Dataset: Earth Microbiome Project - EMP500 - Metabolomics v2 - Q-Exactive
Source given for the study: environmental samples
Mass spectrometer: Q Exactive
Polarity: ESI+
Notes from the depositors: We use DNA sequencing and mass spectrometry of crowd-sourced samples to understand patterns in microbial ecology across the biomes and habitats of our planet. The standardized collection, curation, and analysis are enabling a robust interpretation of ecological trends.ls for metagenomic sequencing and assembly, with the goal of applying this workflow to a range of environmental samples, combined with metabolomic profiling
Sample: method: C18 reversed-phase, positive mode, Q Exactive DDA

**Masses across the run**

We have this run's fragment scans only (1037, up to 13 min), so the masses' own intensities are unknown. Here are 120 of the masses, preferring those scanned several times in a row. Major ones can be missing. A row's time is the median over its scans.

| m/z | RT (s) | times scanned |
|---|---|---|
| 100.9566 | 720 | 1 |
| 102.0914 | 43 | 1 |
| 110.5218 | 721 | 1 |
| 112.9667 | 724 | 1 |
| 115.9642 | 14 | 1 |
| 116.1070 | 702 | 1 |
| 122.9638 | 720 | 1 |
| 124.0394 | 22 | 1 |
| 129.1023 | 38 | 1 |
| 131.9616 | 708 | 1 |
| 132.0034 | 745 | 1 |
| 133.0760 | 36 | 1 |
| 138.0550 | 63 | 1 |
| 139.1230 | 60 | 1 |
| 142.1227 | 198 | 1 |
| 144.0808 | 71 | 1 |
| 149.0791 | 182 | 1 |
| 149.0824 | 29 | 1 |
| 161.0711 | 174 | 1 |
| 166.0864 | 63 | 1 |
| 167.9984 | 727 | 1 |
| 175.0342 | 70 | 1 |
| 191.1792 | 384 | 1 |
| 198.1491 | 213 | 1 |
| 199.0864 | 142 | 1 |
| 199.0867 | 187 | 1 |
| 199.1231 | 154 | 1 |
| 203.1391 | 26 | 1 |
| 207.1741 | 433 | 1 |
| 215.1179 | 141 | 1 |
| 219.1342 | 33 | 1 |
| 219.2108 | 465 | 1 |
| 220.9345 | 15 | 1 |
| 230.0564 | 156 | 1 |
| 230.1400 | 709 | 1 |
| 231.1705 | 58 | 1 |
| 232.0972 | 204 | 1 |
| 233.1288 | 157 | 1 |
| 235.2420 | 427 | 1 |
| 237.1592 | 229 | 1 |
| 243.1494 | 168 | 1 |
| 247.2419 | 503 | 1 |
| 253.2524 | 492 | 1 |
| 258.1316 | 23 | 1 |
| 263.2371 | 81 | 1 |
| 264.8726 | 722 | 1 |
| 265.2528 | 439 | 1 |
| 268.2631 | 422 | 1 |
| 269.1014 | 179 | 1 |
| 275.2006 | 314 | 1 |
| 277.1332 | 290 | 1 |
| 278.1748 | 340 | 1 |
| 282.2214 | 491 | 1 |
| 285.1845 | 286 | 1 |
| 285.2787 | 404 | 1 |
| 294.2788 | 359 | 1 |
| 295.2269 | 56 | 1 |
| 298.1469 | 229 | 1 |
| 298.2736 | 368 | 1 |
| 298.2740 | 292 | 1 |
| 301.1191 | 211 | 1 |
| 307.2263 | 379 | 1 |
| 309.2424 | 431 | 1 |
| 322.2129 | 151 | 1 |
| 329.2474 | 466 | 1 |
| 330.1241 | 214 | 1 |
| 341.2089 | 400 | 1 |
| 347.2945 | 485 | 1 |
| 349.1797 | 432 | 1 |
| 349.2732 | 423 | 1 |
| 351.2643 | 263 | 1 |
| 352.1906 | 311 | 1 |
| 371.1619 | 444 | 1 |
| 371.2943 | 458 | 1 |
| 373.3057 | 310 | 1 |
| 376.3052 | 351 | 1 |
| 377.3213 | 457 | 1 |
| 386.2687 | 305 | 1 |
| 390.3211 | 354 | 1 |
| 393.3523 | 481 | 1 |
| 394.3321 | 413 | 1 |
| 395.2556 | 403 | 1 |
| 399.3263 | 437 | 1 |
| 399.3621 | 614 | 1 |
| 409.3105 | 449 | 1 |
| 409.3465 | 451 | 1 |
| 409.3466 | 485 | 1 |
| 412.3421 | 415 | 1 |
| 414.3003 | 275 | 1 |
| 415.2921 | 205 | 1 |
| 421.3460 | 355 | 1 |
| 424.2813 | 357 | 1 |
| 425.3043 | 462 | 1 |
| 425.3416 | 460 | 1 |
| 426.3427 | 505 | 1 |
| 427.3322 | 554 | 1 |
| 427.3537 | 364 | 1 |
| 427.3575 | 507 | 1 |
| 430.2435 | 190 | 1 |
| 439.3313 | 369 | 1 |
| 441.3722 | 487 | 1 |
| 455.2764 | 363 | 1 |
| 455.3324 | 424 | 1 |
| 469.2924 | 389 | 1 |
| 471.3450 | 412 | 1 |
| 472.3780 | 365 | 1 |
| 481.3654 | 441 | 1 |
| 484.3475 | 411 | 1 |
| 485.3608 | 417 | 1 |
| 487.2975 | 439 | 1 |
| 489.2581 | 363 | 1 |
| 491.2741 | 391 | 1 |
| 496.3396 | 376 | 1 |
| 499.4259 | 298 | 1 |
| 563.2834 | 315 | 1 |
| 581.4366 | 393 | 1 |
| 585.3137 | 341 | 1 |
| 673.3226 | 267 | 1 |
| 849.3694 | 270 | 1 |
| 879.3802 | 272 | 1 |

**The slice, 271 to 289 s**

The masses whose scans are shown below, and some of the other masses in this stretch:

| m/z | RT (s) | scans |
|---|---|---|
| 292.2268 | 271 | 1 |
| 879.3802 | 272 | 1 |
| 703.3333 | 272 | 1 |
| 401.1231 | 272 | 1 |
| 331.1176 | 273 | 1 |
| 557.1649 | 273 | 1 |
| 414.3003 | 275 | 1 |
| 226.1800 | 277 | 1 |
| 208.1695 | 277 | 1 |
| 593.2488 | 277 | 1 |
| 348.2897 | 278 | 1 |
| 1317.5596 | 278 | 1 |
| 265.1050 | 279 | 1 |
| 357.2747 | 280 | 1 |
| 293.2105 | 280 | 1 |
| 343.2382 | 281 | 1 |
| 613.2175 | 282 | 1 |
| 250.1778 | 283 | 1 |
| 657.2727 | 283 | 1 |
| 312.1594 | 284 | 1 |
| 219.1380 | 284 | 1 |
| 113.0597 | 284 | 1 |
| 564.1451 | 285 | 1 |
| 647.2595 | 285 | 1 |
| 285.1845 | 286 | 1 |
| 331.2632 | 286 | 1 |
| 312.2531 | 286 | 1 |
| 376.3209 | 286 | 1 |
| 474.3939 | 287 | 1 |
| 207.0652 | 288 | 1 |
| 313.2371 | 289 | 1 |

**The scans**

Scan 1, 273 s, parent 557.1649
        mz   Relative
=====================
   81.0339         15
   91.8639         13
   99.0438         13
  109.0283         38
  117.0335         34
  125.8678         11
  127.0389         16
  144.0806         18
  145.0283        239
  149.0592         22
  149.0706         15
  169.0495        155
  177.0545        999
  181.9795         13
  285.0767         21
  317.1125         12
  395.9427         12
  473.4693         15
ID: The ion is C28H29O12+. Estimated probability 0.91. Likely class: Cinnamic acids and derivatives.
Peak assignments: 177.0545: C10H9O3+; 169.0495: C8H9O4+; 145.0283: C9H5O2+

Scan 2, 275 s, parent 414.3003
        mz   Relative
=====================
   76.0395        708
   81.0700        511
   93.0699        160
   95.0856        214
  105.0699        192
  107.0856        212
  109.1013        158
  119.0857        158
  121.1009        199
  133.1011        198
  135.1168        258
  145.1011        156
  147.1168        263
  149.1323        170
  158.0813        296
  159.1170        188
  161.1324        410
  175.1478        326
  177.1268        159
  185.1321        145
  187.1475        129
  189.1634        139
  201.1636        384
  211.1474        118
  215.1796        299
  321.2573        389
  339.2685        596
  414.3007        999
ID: The ion is C26H40NO3+. Estimated probability 1.00. Likely class: Steroids and steroid derivatives.
Peak assignments: 414.3007: C26H40NO3+ (precursor); 339.2685: C24H35O+ (loss of C2H5NO2); 321.2573: C24H33+ (loss of C2H7NO3); 215.1796: C16H23+; 211.1474: C16H19+; 201.1636: C15H21+; 189.1634: C14H21+; 187.1475: C14H19+; 185.1321: C14H17+; 177.1268: C12H17O+; 175.1478: C13H19+; 161.1324: C12H17+; 159.1170: C12H15+; 158.0813: C7H12NO3+; 149.1323: C11H17+; 147.1168: C11H15+; 145.1011: C11H13+; 135.1168: C10H15+; 133.1011: C10H13+; 121.1009: C9H13+; 119.0857: C9H11+; 109.1013: C8H13+; 107.0856: C8H11+; 105.0699: C8H9+; 95.0856: C7H11+; 93.0699: C7H9+; 81.0700: C6H9+; 76.0395: C2H6NO2+

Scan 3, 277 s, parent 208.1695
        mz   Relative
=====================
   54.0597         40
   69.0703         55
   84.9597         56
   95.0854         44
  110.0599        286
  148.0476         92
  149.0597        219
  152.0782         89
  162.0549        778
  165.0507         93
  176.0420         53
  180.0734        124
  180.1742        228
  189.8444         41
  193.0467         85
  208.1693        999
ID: Tentative composition C13H22NO+. A better scan would help confirm this.

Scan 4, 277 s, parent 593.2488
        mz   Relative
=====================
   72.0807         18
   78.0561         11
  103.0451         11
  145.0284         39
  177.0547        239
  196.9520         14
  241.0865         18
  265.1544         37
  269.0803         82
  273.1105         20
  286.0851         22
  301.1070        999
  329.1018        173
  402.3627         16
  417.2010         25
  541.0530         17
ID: Ion C32H37N2O9+, likely [M+H]+ of C32H36N2O9; structure open. Estimated probability 0.97. Likely class: Stilbenes.
Peak assignments: 329.1018: C18H17O6+; 301.1070: C17H17O5+; 269.0803: C16H13O4+; 177.0547: C10H9O3+
Chance of each structure for C32H36N2O9 [M+H]+: COc1cc(C=CC(=O)NCCCCNC(=O)C(=Cc2ccc(O)c(OC)c2)c2cc(OC)c(O)c(OC)c2)ccc1O (in silico): 0.20; other: 0.80

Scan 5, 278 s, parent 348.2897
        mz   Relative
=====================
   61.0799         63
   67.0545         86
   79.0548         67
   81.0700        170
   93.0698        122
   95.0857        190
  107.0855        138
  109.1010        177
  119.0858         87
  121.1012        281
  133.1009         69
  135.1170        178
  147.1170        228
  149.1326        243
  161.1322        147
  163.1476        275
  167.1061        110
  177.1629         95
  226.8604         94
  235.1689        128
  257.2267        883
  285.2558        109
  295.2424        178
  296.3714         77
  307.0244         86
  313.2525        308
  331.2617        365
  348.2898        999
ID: The ion is C22H38NO2+. Estimated probability 1.00. Likely class: Steroids and steroid derivatives.
Peak assignments: 348.2898: C22H38NO2+ (precursor); 313.2525: C22H33O+ (loss of H2O + NH3); 295.2424: C22H31+ (loss of 2 H2O + NH3); 257.2267: C19H29+ (loss of C3H9NO2); 235.1689: C15H23O2+; 177.1629: C13H21+; 167.1061: C10H15O2+; 163.1476: C12H19+; 161.1322: C12H17+; 149.1326: C11H17+; 147.1170: C11H15+; 135.1170: C10H15+; 133.1009: C10H13+; 121.1012: C9H13+; 119.0858: C9H11+; 109.1010: C8H13+; 107.0855: C8H11+; 95.0857: C7H11+; 93.0698: C7H9+; 81.0700: C6H9+; 79.0548: C6H7+; 67.0545: C5H7+

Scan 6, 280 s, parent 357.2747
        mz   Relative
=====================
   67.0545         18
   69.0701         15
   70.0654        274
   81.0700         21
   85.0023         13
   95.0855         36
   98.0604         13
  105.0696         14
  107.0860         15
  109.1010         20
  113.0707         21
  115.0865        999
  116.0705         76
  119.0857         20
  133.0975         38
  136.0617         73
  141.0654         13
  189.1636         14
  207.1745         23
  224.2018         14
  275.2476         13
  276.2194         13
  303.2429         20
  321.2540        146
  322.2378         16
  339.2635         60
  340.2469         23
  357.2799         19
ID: Ion C19H37N2O4+, likely [M+H]+ of C19H36N2O4; structure open. Estimated probability 0.88. Likely class: Carboxylic acids and derivatives.
Peak assignments: 339.2635: C19H35N2O3+ (loss of H2O); 321.2540: C19H33N2O2+ (loss of 2 H2O); 116.0705: C5H10NO2+; 115.0865: C5H11N2O+; 70.0654: C4H8N+

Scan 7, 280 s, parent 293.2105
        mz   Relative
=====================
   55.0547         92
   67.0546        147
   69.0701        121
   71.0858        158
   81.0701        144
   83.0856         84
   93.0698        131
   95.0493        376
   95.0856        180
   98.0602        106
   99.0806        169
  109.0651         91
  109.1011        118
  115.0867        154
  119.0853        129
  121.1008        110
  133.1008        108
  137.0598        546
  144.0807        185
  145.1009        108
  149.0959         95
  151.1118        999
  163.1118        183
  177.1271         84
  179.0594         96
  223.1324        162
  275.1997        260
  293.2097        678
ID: The ion is C18H29O3+. Estimated probability 1.00.
Peak assignments: 293.2097: C18H29O3+ (precursor); 275.1997: C18H27O2+ (loss of H2O); 223.1324: C13H19O3+ (loss of C5H10); 177.1271: C12H17O+; 163.1118: C11H15O+; 151.1118: C10H15O+; 149.0959: C10H13O+; 145.1009: C11H13+; 137.0598: C8H9O2+; 133.1008: C10H13+; 121.1008: C9H13+; 119.0853: C9H11+; 109.1011: C8H13+; 109.0651: C7H9O+; 99.0806: C6H11O+; 95.0856: C7H11+; 95.0493: C6H7O+; 93.0698: C7H9+; 83.0856: C6H11+; 81.0701: C6H9+; 71.0858: C5H11+; 69.0701: C5H9+; 67.0546: C5H7+; 55.0547: C4H7+

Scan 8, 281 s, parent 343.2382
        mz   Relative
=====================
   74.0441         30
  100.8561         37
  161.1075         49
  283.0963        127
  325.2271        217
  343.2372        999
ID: The ion is C21H31N2O2+. Estimated probability 0.92.
Peak assignments: 343.2372: C21H31N2O2+ (precursor); 325.2271: C21H29N2O+ (loss of H2O); 161.1075: C10H13N2+

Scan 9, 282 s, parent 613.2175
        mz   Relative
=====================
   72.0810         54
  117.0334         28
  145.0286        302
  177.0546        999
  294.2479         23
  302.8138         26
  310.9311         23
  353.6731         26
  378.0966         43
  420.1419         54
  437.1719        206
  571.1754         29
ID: Tentative composition C34H33N2O9+. Estimated probability 0.63.
Peak assignments: 437.1719: C24H25N2O6+; 378.0966: C21H16NO6+; 177.0546: C10H9O3+; 145.0286: C9H5O2+; 72.0810: C4H10N+

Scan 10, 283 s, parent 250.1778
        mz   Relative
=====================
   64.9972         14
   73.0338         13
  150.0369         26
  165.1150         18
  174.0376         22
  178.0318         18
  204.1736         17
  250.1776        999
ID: Tentative composition C13H25NNaO2+. This ion alone may not settle the call.

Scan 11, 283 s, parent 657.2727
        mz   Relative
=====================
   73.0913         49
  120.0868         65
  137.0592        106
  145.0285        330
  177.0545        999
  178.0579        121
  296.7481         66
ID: Tentative composition C37H39N2O9+. The selected precursor is its M+2 isotope peak. Estimated probability 0.63.

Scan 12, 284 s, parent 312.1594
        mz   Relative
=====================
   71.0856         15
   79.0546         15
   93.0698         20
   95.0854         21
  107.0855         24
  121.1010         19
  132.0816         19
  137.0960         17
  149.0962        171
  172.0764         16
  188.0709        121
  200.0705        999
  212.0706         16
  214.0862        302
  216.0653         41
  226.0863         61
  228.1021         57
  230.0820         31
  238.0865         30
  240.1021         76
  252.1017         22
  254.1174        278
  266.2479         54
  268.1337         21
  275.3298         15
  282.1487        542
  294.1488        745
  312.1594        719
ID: Ion C19H22NO3+, likely [M+H]+ of C19H21NO3; structure open. Estimated probability 0.71. Likely class: Pyridines and derivatives.
Peak assignments: 312.1594: C19H22NO3+ (precursor); 294.1488: C19H20NO2+ (loss of H2O); 282.1487: C18H20NO2+ (loss of CH2O); 254.1174: C16H16NO2+ (loss of C3H6O); 240.1021: C15H14NO2+ (loss of C4H8O); 228.1021: C14H14NO2+ (loss of C5H8O); 226.0863: C14H12NO2+ (loss of C5H10O); 216.0653: C12H10NO3+ (loss of C7H12); 214.0862: C13H12NO2+ (loss of C6H10O); 200.0705: C12H10NO2+; 188.0709: C11H10NO2+; 149.0962: C10H13O+
Chance of each structure for C19H21NO3 [M+H]+: CC=C(C)C1Oc2c(-c3ccccc3)cnc(O)c2C1(C)CO: 0.18; CJ-16, CC=C(C)C1Oc2[nH]cc(-c3ccccc3)c(=O)c2C1(C)CO: 0.04; other: 0.78

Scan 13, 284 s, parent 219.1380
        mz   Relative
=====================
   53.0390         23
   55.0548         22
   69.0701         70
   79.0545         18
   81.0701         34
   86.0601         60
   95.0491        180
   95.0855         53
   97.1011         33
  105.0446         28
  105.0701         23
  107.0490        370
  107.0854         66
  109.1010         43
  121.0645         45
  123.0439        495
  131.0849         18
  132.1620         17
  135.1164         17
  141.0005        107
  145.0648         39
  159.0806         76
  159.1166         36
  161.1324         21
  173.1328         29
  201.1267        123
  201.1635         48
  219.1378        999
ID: The ion is C14H19O2+. Estimated probability 0.99.
Peak assignments: 219.1378: C14H19O2+ (precursor); 201.1267: C14H17O+ (loss of H2O); 173.1328: C13H17+ (loss of CH2O2); 161.1324: C12H17+ (loss of C2H2O2); 159.1166: C12H15+ (loss of C2H4O2); 159.0806: C11H11O+ (loss of C3H8O); 145.0648: C10H9O+ (loss of C4H10O); 123.0439: C7H7O2+ (loss of C7H12); 121.0645: C8H9O+ (loss of C6H10O); 109.1010: C8H13+; 107.0854: C8H11+; 107.0490: C7H7O+; 105.0701: C8H9+; 97.1011: C7H13+; 95.0855: C7H11+; 95.0491: C6H7O+; 81.0701: C6H9+; 69.0701: C5H9+; 55.0548: C4H7+; 53.0390: C4H5+

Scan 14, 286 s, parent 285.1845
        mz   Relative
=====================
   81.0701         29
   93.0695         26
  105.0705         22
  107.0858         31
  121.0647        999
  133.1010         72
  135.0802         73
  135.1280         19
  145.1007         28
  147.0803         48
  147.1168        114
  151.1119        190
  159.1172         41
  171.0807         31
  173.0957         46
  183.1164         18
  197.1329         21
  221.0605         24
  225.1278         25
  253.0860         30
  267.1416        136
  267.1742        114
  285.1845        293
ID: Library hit: Androsta-1,4-Dien-3,17-Dione; C19H24O2; [M+H]+; CC12C=CC(=O)C=C1CCC1C2CCC2(C)C(=O)CCC12. Compound class: Lipids and lipid-like molecules / Steroids and steroid derivatives.
Peak assignments: 285.1845: C19H25O2+ (precursor); 267.1742: C19H23O+ (loss of H2O); 173.0957: C12H13O+; 171.0807: C12H11O+; 159.1172: C12H15+; 151.1119: C10H15O+; 147.1168: C11H15+; 147.0803: C10H11O+; 145.1007: C11H13+; 135.0802: C9H11O+; 133.1010: C10H13+; 121.0647: C8H9O+; 107.0858: C8H11+; 105.0705: C8H9+; 93.0695: C7H9+; 81.0701: C6H9+

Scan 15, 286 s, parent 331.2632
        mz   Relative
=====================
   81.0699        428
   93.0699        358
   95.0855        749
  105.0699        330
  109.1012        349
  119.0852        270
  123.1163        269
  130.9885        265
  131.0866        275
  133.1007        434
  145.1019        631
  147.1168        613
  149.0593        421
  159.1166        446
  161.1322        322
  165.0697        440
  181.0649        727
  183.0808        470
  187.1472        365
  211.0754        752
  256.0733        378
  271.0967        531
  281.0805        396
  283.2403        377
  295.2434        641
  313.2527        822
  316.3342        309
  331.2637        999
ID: Ion C22H35O2+, likely [M+H]+ of C22H34O2; structure open. Estimated probability 0.82.
Peak assignments: 331.2637: C22H35O2+ (precursor); 313.2527: C22H33O+ (loss of H2O); 187.1472: C14H19+; 161.1322: C12H17+; 159.1166: C12H15+; 149.0593: C9H9O2+; 147.1168: C11H15+; 145.1019: C11H13+; 133.1007: C10H13+; 123.1163: C9H15+; 119.0852: C9H11+; 109.1012: C8H13+; 105.0699: C8H9+; 95.0855: C7H11+; 93.0699: C7H9+; 81.0699: C6H9+
Chance of each structure for C22H34O2 [M+H]+: C#CC1(O)CCC2C3CCC4CC(C)(O)CCC4(C)C3CCC21C: 0.06; CC12CCC(O)CC1CCC1C2CCC23CCCC(=O)C2CCC13: 0.05; CC=C1CCC2C3CCC4CC(C)(O)CCC4(C=O)C3CCC12C: 0.04; CC1(C2CCC3C4CC=C5CC(O)CCC5(C)C4CCC32C)CO1: 0.04; other: 0.81

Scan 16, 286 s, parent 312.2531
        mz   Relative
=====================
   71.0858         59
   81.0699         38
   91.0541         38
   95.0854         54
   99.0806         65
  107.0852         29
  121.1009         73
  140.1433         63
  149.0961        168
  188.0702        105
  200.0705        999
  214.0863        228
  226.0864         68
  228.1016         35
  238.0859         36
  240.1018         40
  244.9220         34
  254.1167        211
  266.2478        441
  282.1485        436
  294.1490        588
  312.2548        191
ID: The ion is C18H34NO3+. A better scan would help confirm this. Some main peaks are unassigned, so the spectrum may be mixed.

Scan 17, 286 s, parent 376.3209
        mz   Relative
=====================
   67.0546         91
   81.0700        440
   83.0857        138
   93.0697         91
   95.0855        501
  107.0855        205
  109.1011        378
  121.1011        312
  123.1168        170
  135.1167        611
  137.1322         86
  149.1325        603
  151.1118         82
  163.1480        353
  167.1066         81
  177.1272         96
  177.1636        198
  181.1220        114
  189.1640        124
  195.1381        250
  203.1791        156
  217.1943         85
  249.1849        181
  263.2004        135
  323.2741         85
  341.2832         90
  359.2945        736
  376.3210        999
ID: The ion is C24H42NO2+. Estimated probability 1.00. Likely class: Steroids and steroid derivatives.
Peak assignments: 376.3210: C24H42NO2+ (precursor); 359.2945: C24H39O2+ (loss of NH3); 341.2832: C24H37O+ (loss of H2O + NH3); 323.2741: C24H35+ (loss of 2 H2O + NH3); 263.2004: C17H27O2+; 249.1849: C16H25O2+; 217.1943: C16H25+; 203.1791: C15H23+; 195.1381: C12H19O2+; 189.1640: C14H21+; 181.1220: C11H17O2+; 177.1636: C13H21+; 177.1272: C12H17O+; 167.1066: C10H15O2+; 163.1480: C12H19+; 151.1118: C10H15O+; 149.1325: C11H17+; 137.1322: C10H17+; 135.1167: C10H15+; 123.1168: C9H15+; 121.1011: C9H13+; 109.1011: C8H13+; 107.0855: C8H11+; 95.0855: C7H11+; 93.0697: C7H9+; 83.0857: C6H11+; 81.0700: C6H9+; 67.0546: C5H7+

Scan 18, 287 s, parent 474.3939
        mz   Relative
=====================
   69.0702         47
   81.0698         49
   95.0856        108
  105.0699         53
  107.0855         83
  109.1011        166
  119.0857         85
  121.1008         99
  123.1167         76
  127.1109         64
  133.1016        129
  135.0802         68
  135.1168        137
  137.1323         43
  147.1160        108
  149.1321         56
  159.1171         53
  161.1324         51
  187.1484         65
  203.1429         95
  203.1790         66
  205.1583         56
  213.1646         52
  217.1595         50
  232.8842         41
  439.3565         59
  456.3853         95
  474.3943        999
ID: The ion is C30H52NO3+. Estimated probability 1.00.
Peak assignments: 474.3943: C30H52NO3+ (precursor); 439.3565: C30H47O2+ (loss of H2O + NH3); 217.1595: C15H21O+; 213.1646: C16H21+; 205.1583: C14H21O+; 203.1790: C15H23+; 203.1429: C14H19O+; 187.1484: C14H19+; 161.1324: C12H17+; 159.1171: C12H15+; 149.1321: C11H17+; 147.1160: C11H15+; 137.1323: C10H17+; 135.1168: C10H15+; 135.0802: C9H11O+; 133.1016: C10H13+; 127.1109: C8H15O+; 123.1167: C9H15+; 121.1008: C9H13+; 119.0857: C9H11+; 109.1011: C8H13+; 107.0855: C8H11+; 105.0699: C8H9+; 95.0856: C7H11+; 81.0698: C6H9+; 69.0702: C5H9+

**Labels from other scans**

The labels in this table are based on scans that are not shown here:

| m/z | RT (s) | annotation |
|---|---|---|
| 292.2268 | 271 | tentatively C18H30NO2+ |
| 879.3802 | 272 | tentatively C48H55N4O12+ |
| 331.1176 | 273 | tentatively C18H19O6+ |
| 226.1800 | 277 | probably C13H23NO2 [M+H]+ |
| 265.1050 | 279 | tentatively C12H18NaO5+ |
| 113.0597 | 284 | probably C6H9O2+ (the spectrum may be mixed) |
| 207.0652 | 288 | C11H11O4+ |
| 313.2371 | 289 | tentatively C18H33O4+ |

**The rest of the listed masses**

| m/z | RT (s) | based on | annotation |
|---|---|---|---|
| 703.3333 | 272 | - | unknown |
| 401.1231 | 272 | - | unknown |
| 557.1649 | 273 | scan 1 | C28H29O12+ |
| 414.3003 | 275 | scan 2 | C26H40NO3+ |
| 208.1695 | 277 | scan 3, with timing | probably [M+H-H2O]+ of the molecule that gives 226.1800 (C13H23NO2) |
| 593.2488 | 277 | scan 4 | probably C32H36N2O9 [M+H]+ |
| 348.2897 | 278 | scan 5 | C22H38NO2+ |
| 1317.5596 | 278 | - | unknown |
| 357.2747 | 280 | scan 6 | probably C19H36N2O4 [M+H]+ |
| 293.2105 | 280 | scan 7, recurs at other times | C18H29O3+ (perhaps background, or a peak's tail) |
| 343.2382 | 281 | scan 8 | C21H31N2O2+ |
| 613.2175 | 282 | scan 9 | tentatively C34H33N2O9+ |
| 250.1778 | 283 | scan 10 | tentatively C13H25NNaO2+ |
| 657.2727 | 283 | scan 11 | perhaps an isotope peak of C37H39N2O9+ |
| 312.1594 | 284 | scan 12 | probably C19H21NO3 [M+H]+ |
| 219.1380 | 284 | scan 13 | C14H19O2+ |
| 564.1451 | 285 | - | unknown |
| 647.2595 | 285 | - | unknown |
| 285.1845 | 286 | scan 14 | putatively Androsta-1,4-Dien-3,17-Dione, C19H24O2 [M+H]+ |
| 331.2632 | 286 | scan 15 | probably C22H34O2 [M+H]+ |
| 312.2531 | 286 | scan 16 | probably C18H34NO3+ (the spectrum may be mixed) |
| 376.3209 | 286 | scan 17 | C24H42NO2+ |
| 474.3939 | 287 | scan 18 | C30H52NO3+ |

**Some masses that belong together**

- At 277 s, 2 masses probably come from one molecule, C13H23NO2: 226.1800 [M+H]+ and 208.1695 [M+H-H2O]+.